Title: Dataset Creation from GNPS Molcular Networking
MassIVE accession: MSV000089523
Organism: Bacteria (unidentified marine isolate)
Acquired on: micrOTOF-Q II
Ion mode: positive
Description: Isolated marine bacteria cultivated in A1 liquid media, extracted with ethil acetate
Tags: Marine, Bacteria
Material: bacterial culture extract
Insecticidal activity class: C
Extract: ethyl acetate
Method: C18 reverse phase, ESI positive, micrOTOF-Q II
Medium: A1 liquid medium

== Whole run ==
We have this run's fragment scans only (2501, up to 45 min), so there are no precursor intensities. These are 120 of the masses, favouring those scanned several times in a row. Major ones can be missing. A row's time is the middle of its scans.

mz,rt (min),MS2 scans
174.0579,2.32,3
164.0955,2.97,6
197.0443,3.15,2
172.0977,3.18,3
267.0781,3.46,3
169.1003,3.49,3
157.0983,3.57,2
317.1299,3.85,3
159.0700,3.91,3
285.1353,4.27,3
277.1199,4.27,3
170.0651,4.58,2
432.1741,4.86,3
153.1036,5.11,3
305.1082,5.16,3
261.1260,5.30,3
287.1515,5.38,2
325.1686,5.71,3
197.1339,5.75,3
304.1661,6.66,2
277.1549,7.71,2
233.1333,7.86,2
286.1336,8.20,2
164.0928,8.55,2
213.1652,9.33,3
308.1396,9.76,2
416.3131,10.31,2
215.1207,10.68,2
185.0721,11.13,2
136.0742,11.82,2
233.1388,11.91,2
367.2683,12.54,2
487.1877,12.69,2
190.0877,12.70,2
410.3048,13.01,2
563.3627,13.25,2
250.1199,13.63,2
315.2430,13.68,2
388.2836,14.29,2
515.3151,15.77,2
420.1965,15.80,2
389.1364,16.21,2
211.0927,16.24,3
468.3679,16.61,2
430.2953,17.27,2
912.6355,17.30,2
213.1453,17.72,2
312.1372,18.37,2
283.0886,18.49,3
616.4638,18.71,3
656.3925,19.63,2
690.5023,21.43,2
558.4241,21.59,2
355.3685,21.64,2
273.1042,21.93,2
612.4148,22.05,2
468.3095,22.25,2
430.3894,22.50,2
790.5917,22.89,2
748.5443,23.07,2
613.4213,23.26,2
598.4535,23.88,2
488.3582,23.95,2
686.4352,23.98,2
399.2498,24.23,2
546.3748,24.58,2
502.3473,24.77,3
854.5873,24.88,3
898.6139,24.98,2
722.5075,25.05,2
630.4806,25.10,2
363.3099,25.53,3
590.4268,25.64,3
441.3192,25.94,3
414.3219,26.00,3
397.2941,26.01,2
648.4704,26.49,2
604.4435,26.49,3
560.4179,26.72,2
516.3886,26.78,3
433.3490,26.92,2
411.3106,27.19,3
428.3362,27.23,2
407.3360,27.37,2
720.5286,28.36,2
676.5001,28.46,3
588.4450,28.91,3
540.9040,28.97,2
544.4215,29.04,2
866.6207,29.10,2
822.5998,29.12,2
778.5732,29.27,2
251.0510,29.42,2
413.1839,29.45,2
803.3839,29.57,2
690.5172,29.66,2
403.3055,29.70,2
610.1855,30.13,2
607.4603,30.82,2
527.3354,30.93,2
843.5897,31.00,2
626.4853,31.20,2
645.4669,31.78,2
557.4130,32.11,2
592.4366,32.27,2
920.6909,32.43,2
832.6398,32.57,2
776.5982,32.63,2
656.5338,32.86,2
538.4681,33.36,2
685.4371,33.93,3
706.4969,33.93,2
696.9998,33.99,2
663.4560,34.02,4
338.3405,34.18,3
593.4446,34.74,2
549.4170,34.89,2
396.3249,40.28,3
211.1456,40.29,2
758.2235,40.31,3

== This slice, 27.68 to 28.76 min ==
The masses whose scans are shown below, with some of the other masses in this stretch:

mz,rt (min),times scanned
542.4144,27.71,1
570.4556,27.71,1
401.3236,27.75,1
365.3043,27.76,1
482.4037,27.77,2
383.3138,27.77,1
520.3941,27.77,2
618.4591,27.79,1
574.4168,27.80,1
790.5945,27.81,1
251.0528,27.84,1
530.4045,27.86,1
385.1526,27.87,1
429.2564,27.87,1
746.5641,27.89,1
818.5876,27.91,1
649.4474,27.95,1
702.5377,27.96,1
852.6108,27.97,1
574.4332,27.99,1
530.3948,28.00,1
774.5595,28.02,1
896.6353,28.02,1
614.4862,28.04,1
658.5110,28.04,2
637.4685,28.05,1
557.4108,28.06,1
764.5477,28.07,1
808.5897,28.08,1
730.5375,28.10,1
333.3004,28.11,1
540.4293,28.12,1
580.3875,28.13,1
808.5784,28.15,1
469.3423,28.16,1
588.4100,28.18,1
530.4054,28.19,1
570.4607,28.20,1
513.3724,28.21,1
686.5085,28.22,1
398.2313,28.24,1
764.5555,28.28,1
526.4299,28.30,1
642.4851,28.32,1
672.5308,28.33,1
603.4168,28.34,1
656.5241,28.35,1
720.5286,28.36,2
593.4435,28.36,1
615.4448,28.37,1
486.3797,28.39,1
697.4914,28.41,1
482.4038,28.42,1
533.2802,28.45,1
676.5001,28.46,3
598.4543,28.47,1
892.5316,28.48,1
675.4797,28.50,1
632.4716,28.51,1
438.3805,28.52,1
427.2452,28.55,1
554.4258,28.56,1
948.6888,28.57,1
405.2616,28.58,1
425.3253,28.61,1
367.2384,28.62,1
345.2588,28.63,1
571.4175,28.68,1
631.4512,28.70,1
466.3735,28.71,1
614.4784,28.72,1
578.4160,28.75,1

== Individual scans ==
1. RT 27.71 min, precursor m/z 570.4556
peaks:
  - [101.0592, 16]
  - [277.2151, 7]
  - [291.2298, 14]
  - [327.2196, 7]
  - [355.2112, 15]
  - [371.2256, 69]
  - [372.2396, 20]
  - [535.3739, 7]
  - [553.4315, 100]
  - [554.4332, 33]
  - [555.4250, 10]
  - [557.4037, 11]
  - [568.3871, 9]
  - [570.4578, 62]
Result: Tentative composition C29H64NO9+. A better scan would help confirm this.
Assigned peaks: 101.0592 = C5H9O2+; 277.2151 = C18H29O2+; 291.2298 = C19H31O2+; 371.2256 = C16H35O9+; 553.4315 = C29H61O9+; 570.4578 = precursor
Candidates for C29H60O9 [M+NH4]+, with the chance of each: CCCCCCCCCCCCCOCCOCCOCCOCCOCCOCCOCCOCCO, p=0.15; other, p=0.85

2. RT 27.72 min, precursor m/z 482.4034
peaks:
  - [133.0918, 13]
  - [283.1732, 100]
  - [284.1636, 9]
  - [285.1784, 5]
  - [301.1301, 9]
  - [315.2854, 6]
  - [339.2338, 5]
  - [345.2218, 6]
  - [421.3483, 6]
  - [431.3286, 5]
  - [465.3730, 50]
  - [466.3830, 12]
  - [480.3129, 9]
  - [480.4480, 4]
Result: Likely formula C25H52O7 ([M+NH4]+, ion C25H56NO7+). A better scan would help confirm this.
Assigned peaks: 283.1732 = C12H27O7+; 339.2338 = C16H35O7+; 421.3483 = C23H49O6+; 465.3730 = C25H53O7+
Candidates for C25H52O7 [M+NH4]+, with the chance of each: CCCCCCCCCCCCCOCCOCCOCCOCCOCCOCCO, p=0.27; CCCCCCCCCCCC(C)OCCOCCOCCOCCOCCOCCO (in silico), p=0.04; CCCCCCC(CCCCC)COCCOCCOCCOCCOCCOCCO, p=0.03; other, p=0.66

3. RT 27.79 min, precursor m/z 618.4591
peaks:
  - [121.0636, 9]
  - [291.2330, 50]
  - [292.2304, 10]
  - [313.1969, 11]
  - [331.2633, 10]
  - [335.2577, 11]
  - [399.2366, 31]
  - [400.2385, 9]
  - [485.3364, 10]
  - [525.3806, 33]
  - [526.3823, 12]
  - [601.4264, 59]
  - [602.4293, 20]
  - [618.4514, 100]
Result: Tentative composition C33H64NO9+.
Assigned peaks: 121.0636 = C8H9O+; 291.2330 = C19H31O2+; 331.2633 = C22H35O2+; 335.2577 = C21H35O3+; 525.3806 = C30H53O7+; 601.4264 = C33H61O9+; 618.4514 = precursor

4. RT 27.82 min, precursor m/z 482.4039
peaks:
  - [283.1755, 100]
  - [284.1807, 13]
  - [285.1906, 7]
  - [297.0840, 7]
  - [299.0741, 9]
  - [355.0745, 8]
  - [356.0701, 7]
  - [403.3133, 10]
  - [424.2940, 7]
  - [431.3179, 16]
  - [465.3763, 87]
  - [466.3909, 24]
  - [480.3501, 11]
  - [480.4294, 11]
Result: Likely formula C25H52O7 ([M+NH4]+, ion C25H56NO7+). A better scan would help confirm this.
Assigned peaks: 283.1755 = C12H27O7+; 465.3763 = C25H53O7+
Candidates for C25H52O7 [M+NH4]+, with the chance of each: CCCCCCCCCCCCCOCCOCCOCCOCCOCCOCCO, p=0.27; CCCCCCCCCCCC(C)OCCOCCOCCOCCOCCOCCO (in silico), p=0.04; CCCCCCC(CCCCC)COCCOCCOCCOCCOCCOCCO, p=0.03; other, p=0.66

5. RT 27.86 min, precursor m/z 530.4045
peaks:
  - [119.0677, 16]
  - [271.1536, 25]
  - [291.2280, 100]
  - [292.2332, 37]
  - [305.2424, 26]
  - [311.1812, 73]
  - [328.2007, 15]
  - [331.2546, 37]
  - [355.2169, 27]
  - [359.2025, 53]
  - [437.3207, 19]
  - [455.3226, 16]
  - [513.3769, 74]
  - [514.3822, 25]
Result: Tentative composition C29H56NO7+. A better scan would help confirm this.

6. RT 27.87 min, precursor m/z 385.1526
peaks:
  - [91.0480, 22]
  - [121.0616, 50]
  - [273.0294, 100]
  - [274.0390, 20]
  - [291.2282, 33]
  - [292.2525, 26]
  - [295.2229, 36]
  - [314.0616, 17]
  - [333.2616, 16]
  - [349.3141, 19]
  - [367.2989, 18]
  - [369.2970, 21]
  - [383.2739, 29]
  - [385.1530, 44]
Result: Tentatively 2-Ethylhexyl diphenyl phosphate, CCCCC(CC)COP(=O)(Oc1ccccc1)Oc1ccccc1 (C20H27O4P, [M+Na]+).

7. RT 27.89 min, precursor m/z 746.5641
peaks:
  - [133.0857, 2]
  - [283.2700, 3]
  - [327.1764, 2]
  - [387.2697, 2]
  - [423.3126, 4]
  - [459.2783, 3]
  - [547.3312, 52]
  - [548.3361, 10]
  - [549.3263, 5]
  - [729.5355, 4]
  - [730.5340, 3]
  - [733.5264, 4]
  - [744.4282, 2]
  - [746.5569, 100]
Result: Candidate ion formulas, none certain: C43H76N3O7+ 0.13.

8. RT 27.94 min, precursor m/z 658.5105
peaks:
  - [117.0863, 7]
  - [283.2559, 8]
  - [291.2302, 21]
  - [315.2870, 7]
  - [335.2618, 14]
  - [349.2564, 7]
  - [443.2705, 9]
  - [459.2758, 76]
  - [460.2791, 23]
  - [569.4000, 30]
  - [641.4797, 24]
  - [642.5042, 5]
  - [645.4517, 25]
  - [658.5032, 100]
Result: Likely formula C33H68O11 ([M+NH4]+, ion C33H72NO11+). A better scan would help confirm this.
Assigned peaks: 291.2302 = C19H31O2+; 315.2870 = C19H39O3+; 349.2564 = C18H37O6+; 459.2758 = C20H43O11+; 641.4797 = C33H69O11+; 658.5032 = precursor
Candidates for C33H68O11 [M+NH4]+, with the chance of each: C13-Alcohol-10-ethoxylate, CCCCCCCCCCCCCOCCOCCOCCOCCOCCOCCOCCOCCOCCOCCO, p=0.28; CC(C)CCCCCCCCCCOCCOCCOCCOCCOCCOCCOCCOCCOCCOCCO, p=0.04; other, p=0.68

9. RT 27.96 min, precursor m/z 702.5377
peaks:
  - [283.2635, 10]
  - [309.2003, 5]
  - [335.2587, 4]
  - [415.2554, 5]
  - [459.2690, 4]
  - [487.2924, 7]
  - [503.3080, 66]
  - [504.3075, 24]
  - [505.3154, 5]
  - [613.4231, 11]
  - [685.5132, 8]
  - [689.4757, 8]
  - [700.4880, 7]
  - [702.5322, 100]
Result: Neutral losses: NH3 to 685.5132. Candidate ion formulas, none certain: C41H72N3O6+ 0.22.

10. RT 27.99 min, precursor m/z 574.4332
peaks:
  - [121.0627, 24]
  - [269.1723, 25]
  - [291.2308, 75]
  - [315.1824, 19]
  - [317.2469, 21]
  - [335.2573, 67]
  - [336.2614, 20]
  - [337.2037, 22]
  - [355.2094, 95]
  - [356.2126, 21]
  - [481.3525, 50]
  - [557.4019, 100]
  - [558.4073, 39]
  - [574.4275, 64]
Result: Tentative composition C31H60NO8+.
Assigned peaks: 121.0627 = C8H9O+; 269.1723 = C15H25O4+; 291.2308 = C19H31O2+; 481.3525 = C28H49O6+; 557.4019 = C31H57O8+; 574.4275 = precursor

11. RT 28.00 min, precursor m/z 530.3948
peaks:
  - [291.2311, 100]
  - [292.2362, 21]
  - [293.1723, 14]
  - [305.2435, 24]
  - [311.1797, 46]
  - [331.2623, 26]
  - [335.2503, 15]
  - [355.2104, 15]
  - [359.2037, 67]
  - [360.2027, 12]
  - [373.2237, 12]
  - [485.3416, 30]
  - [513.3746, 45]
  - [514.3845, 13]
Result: Candidate ion formulas, none certain: C31H52N3O4+ 0.09.

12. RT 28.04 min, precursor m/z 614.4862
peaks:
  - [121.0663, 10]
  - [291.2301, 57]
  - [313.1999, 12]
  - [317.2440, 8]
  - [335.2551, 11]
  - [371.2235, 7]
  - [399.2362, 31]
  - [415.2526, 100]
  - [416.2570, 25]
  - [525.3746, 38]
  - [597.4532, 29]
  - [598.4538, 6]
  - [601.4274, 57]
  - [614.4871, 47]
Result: Likely formula C31H64O10 ([M+NH4]+, ion C31H68NO10+). A better scan would help confirm this.
Assigned peaks: 291.2301 = C19H31O2+; 313.1999 = C17H29O5+; 317.2440 = C21H33O2+; 335.2551 = C21H35O3+; 371.2235 = C16H35O9+; 415.2526 = C18H39O10+; 597.4532 = C31H65O10+; 614.4871 = precursor
Candidates for C31H64O10 [M+NH4]+, with the chance of each: CCCCCCCCCCCCCOCCOCCOCCOCCOCCOCCOCCOCCOCCO, p=0.29; CC(C)CCCCCCCCCCOCCOCCOCCOCCOCCOCCOCCOCCOCCO, p=0.06; CCCCCCCCCCC(C)COCCOCCOCCOCCOCCOCCOCCOCCOCCO, p=0.05; other, p=0.60

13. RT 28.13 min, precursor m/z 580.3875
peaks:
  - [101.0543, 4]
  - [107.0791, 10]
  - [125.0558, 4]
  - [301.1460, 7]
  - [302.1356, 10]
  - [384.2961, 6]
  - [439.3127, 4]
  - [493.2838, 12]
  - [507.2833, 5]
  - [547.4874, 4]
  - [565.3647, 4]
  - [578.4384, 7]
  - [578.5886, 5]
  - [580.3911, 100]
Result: Unknown.

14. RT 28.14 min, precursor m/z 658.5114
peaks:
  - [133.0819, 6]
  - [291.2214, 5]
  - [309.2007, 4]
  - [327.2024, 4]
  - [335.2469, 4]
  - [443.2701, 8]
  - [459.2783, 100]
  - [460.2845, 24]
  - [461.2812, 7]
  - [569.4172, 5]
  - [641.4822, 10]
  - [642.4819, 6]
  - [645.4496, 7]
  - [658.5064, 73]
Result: Tentative composition C33H72NO11+. Likely class: Organooxygen compounds. A better scan would help confirm this.
Assigned peaks: 459.2783 = C20H43O11+; 569.4172 = C29H61O10+; 641.4822 = C33H69O11+; 642.4819 = C32H68NO11+; 658.5064 = precursor
Candidates for C33H68O11 [M+NH4]+, with the chance of each: C13-Alcohol-10-ethoxylate, CCCCCCCCCCCCCOCCOCCOCCOCCOCCOCCOCCOCCOCCOCCO, p=0.25; CC(C)CCCCCCCCCCOCCOCCOCCOCCOCCOCCOCCOCCOCCOCCO, p=0.03; other, p=0.72

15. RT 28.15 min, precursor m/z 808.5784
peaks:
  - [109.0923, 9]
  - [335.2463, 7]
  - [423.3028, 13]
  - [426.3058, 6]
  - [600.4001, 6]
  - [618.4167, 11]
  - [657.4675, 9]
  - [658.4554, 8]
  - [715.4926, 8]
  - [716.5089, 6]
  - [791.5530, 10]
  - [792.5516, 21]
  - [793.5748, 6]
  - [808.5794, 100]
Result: Neutral losses: NH3 to 791.5530.

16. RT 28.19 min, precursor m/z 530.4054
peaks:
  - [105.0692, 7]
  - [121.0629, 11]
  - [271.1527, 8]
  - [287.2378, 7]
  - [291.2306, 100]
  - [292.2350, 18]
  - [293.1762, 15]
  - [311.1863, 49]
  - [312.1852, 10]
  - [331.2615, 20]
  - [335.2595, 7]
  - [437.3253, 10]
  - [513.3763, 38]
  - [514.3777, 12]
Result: Tentative composition C29H56NO7+.
Assigned peaks: 105.0692 = C8H9+; 121.0629 = C8H9O+; 271.1527 = C14H23O5+; 287.2378 = C20H31O+; 291.2306 = C19H31O2+; 437.3253 = C26H45O5+; 513.3763 = C29H53O7+

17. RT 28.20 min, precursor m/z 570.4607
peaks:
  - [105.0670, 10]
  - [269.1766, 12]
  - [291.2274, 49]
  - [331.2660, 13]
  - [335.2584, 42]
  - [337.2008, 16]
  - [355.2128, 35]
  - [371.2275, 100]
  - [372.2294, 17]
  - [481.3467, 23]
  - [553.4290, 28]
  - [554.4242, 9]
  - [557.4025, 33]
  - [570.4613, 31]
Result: Tentative composition C29H64NO9+. A better scan would help confirm this.

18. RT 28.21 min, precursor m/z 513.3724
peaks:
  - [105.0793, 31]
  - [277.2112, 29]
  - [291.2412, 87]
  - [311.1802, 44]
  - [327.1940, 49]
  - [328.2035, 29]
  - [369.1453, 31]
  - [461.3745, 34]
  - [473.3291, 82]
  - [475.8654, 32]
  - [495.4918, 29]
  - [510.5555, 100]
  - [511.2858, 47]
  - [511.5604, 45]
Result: Tentative composition C29H53O7+. This ion alone may not settle the call. Much of the strong signal is not assigned to this ion.

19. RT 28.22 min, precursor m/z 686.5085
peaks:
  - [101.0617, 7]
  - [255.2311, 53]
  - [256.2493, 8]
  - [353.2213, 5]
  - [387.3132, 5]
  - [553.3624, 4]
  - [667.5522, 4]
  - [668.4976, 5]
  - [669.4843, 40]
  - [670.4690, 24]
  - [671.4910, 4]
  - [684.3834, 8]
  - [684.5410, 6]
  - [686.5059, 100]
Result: Candidate ion formulas, none certain: C40H68N3O6+ 0.59. Under C40H68N3O6+: fragments: 670.4690 C39H64N3O6+, 669.4843 C40H65N2O6+, 668.4976 C40H66N3O5+, 255.2311 C16H31O2+.

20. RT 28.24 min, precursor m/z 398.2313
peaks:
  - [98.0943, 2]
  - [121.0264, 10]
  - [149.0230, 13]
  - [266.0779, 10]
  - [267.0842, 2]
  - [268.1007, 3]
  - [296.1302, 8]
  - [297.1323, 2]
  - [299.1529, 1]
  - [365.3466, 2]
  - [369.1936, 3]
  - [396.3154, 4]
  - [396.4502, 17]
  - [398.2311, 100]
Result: The ion is C24H32NO4+.

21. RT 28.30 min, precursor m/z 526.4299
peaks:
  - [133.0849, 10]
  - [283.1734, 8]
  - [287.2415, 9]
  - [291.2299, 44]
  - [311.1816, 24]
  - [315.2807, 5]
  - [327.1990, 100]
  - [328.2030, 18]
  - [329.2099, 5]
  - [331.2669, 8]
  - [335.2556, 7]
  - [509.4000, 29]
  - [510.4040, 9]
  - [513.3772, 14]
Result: Tentative composition C27H60NO8+.
Assigned peaks: 283.1734 = C12H27O7+; 327.1990 = C14H31O8+; 509.4000 = C27H57O8+
Candidates for C27H56O8 [M+NH4]+, with the chance of each: CCCCCCCCCCCCCOCCOCCOCCOCCOCCOCCOCCO, p=0.07; CC(C)CCCCCCCCCCOCCOCCOCCOCCOCCOCCOCCO, p=0.04; other, p=0.89

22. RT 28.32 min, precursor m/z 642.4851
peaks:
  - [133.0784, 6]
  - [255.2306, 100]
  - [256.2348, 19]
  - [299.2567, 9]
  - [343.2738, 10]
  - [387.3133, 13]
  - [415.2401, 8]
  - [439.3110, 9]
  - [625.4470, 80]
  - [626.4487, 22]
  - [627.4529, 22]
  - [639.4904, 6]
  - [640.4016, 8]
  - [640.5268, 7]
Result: Tentatively CCCCCCCCCCCCCC(=O)OCCOCCOCCOCCOCCOCCOCCOCCOCCO or a related isomer (C32H64O11, [M+NH4]+).
Assigned peaks: 255.2306 = C16H31O2+; 299.2567 = C18H35O3+; 625.4470 = C32H65O11+

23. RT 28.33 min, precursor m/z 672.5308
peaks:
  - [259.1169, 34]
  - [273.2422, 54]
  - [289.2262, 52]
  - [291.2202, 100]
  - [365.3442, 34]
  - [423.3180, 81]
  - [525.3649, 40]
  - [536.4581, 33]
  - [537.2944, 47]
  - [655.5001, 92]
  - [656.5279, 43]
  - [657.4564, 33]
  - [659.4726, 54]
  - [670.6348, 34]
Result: Neutral losses: NH3 to 655.5001.

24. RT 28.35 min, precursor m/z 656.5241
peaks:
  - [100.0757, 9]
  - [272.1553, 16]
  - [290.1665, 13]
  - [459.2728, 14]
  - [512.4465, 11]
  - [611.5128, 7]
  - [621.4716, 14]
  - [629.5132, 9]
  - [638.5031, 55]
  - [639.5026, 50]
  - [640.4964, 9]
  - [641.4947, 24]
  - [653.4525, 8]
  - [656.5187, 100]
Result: Neutral losses: HCN to 629.5132.

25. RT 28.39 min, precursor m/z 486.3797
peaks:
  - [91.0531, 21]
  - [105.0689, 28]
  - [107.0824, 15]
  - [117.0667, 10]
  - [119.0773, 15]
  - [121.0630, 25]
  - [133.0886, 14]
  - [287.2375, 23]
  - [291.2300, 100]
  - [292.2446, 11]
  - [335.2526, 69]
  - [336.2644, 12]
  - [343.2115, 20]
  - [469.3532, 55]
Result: Tentative composition C27H52NO6+. Much of the strong signal is not assigned to this ion.

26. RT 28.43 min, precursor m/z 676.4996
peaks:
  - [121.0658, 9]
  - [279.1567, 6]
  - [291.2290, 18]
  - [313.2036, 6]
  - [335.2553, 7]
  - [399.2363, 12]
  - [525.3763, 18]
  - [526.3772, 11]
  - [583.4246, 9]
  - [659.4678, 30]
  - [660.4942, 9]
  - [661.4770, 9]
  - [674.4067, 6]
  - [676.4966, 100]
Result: Tentative composition C36H70NO10+. A better scan would help confirm this.
Assigned peaks: 121.0658 = C8H9O+; 279.1567 = C16H23O4+; 291.2290 = C19H31O2+; 335.2553 = C21H35O3+; 659.4678 = C36H67O10+; 676.4966 = precursor

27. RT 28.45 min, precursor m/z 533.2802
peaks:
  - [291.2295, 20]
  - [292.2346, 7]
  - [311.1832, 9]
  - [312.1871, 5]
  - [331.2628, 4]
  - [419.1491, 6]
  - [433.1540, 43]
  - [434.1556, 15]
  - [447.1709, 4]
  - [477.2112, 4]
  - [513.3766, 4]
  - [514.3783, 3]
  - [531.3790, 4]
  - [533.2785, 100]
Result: Likely 2-Anilino-3-methyl-6-(dibutylamino)fluoran, CCCCN(CCCC)c1ccc2c(c1)Oc1cc(C)c(Nc3ccccc3)cc1C21OC(=O)c2ccccc21 or a close isomer (C35H36N2O3, [M+H]+).
Assigned peaks: 433.1540 = C28H21N2O3+; 447.1709 = C29H23N2O3+; 477.2112 = C31H29N2O3+; 533.2785 = precursor
Candidates for C35H36N2O3 [M+H]+, with the chance of each: 2-Anilino-3-methyl-6-(dibutylamino)fluoran, CCCCN(CCCC)c1ccc2c(c1)Oc1cc(C)c(Nc3ccccc3)cc1C21OC(=O)c2ccccc21, p=0.41; other, p=0.59

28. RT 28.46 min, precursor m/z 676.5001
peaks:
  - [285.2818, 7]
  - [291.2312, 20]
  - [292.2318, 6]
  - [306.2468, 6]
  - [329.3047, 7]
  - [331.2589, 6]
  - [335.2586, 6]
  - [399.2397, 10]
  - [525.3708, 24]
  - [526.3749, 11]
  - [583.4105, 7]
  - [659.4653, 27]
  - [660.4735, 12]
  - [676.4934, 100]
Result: Tentative composition C36H70NO10+. A better scan would help confirm this.
Assigned peaks: 291.2312 = C19H31O2+; 329.3047 = C20H41O3+; 331.2589 = C22H35O2+; 335.2586 = C21H35O3+; 659.4653 = C36H67O10+; 676.4934 = precursor

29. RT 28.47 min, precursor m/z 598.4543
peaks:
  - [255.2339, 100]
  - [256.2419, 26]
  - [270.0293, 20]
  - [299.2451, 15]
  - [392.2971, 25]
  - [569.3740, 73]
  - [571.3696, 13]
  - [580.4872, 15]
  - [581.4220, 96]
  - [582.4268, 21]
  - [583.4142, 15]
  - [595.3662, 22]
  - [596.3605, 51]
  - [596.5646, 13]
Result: The ion is C30H64NO10+. A better scan would help confirm this.

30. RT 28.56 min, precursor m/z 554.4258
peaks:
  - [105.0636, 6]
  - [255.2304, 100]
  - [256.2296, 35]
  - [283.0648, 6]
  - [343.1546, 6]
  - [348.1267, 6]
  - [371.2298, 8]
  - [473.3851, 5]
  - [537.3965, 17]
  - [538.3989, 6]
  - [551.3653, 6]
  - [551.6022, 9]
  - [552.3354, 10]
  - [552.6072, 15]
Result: Tentatively CCCCCCCCCCCCCC(=O)OCCOCCOCCOCCOCCOCCOCCO or a related isomer (C28H56O9, [M+NH4]+). A better scan would help confirm this.
Assigned peaks: 255.2304 = C16H31O2+; 371.2298 = C16H35O9+; 473.3851 = C27H53O6+; 537.3965 = C28H57O9+

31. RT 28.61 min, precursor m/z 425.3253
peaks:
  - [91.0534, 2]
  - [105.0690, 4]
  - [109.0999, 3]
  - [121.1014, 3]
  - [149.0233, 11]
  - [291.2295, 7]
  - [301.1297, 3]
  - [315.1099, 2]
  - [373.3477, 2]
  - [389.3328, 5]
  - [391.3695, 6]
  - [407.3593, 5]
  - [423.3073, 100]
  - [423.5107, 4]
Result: Candidate ion formulas, none certain: C25H45O5+ 0.58. Top candidate: [M+H]+ of C25H44O5. Under C25H45O5+: assigned ions: 291.2295 C19H31O2+, 149.0233 C8H5O3+.

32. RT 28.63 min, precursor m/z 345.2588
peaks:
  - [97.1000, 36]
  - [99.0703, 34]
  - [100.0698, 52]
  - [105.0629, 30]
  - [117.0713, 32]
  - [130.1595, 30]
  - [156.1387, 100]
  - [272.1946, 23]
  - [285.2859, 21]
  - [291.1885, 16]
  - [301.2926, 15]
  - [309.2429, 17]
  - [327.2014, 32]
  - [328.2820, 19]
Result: Small ions: 130.1595 C8H20N+, 97.1000 C7H13+.

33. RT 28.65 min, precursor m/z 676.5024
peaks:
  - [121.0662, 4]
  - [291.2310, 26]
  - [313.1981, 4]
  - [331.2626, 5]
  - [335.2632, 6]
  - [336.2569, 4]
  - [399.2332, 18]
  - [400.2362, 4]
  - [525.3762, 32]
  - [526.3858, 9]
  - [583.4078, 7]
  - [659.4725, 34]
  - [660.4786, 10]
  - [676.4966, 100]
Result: Likely formula C36H66O10 ([M+NH4]+, ion C36H70NO10+).
Assigned peaks: 291.2310 = C19H31O2+; 313.1981 = C17H29O5+; 331.2626 = C22H35O2+; 659.4725 = C36H67O10+; 676.4966 = precursor

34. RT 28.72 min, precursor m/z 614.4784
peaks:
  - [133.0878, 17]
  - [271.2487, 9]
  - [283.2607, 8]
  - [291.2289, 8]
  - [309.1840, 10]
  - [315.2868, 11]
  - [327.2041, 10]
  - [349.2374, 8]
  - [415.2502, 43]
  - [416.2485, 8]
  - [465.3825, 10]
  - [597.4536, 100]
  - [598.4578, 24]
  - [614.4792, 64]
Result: Tentative composition C31H68NO10+. A better scan would help confirm this.
Assigned peaks: 283.2607 = C18H35O2+; 291.2289 = C19H31O2+; 315.2868 = C19H39O3+; 415.2502 = C18H39O10+; 416.2485 = C17H38NO10+; 597.4536 = C31H65O10+; 614.4792 = precursor
Candidates for C31H64O10 [M+NH4]+, with the chance of each: CCCCCCCCCCCCCOCCOCCOCCOCCOCCOCCOCCOCCOCCO, p=0.23; CC(C)CCCCCCCCCCOCCOCCOCCOCCOCCOCCOCCOCCOCCO, p=0.05; CCCCCCCCCCC(C)COCCOCCOCCOCCOCCOCCOCCOCCOCCO, p=0.04; other, p=0.68

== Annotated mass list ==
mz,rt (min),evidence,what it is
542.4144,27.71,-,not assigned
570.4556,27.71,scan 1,"tentatively C29H64NO9+, in a PEG-type series, so probably a contaminant"
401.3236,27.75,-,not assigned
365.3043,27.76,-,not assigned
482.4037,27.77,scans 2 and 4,"probably C25H52O7 [M+NH4]+, in a PEG-type series, so probably a contaminant"
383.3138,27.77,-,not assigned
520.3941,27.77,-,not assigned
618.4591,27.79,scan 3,"tentatively C33H64NO9+, in a PEG-type series, so probably a contaminant"
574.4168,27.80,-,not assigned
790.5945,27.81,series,"probably an ethoxylated polymer, in a series with steps of C2H4O"
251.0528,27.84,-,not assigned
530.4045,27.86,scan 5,"tentatively C29H56NO7+, in a PEG-type series, so probably a contaminant"
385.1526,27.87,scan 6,"tentatively 2-Ethylhexyl diphenyl phosphate, C20H27O4P [M+Na]+, usually a lab contaminant"
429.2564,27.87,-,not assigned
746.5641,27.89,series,"probably an ethoxylated polymer, in a series with steps of C2H4O"
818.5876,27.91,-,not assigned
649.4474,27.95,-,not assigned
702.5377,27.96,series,"probably an ethoxylated polymer, in a series with steps of C2H4O"
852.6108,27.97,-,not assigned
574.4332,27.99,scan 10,"tentatively C31H60NO8+, in a PEG-type series, so probably a contaminant"
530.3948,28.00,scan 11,not assigned
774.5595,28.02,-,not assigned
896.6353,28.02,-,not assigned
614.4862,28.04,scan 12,"probably C31H64O10 [M+NH4]+, in a PEG-type series, so probably a contaminant"
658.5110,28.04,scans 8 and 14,"probably C33H68O11 [M+NH4]+, in a PEG-type series, so probably a contaminant"
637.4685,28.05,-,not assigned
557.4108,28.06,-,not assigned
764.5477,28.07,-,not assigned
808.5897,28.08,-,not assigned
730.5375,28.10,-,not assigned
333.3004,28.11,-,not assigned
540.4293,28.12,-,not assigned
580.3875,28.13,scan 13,not assigned
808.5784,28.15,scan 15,not assigned
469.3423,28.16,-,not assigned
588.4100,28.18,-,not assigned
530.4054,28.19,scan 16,"tentatively C29H56NO7+, in a PEG-type series, so probably a contaminant"
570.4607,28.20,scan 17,"tentatively C29H64NO9+, in a PEG-type series, so probably a contaminant"
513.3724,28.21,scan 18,tentatively C29H53O7+ (the spectrum may be mixed)
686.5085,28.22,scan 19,not assigned
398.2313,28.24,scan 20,probably C24H32NO4+
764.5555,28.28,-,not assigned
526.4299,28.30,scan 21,tentatively C27H60NO8+
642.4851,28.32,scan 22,"tentatively CCCCCCCCCCCCCC(=O)OCCOCCOCCOCCOCCOCCOCCOCCOCCO or an isomer, C32H64O11 [M+NH4]+, usually a lab contaminant"
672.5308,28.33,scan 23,not assigned
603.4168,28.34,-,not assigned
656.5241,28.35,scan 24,not assigned
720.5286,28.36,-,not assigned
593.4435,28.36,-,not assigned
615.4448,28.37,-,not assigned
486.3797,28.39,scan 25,tentatively C27H52NO6+ (the spectrum may be mixed)
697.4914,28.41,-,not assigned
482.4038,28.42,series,"probably an ethoxylated polymer, in a series with steps of C2H4O"
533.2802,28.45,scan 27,"likely 2-Anilino-3-methyl-6-(dibutylamino)fluoran or an isomer, C35H36N2O3 [M+H]+, usually a lab contaminant"
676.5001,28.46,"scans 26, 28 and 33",probably C36H66O10 [M+NH4]+
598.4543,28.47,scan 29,probably C30H64NO10+
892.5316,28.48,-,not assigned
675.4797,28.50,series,"probably an ethoxylated polymer, in a series with steps of C2H4O"
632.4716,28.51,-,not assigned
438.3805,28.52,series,"probably an ethoxylated polymer, in a series with steps of C2H4O"
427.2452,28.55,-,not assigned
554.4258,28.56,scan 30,"tentatively CCCCCCCCCCCCCC(=O)OCCOCCOCCOCCOCCOCCOCCO or an isomer, C28H56O9 [M+NH4]+, usually a lab contaminant"
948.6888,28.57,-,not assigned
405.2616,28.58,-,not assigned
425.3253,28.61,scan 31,not assigned
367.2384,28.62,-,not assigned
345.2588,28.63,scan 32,not assigned
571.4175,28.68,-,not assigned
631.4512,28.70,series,"probably an ethoxylated polymer, in a series with steps of C2H4O"
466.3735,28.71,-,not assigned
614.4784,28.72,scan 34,tentatively C31H68NO10+
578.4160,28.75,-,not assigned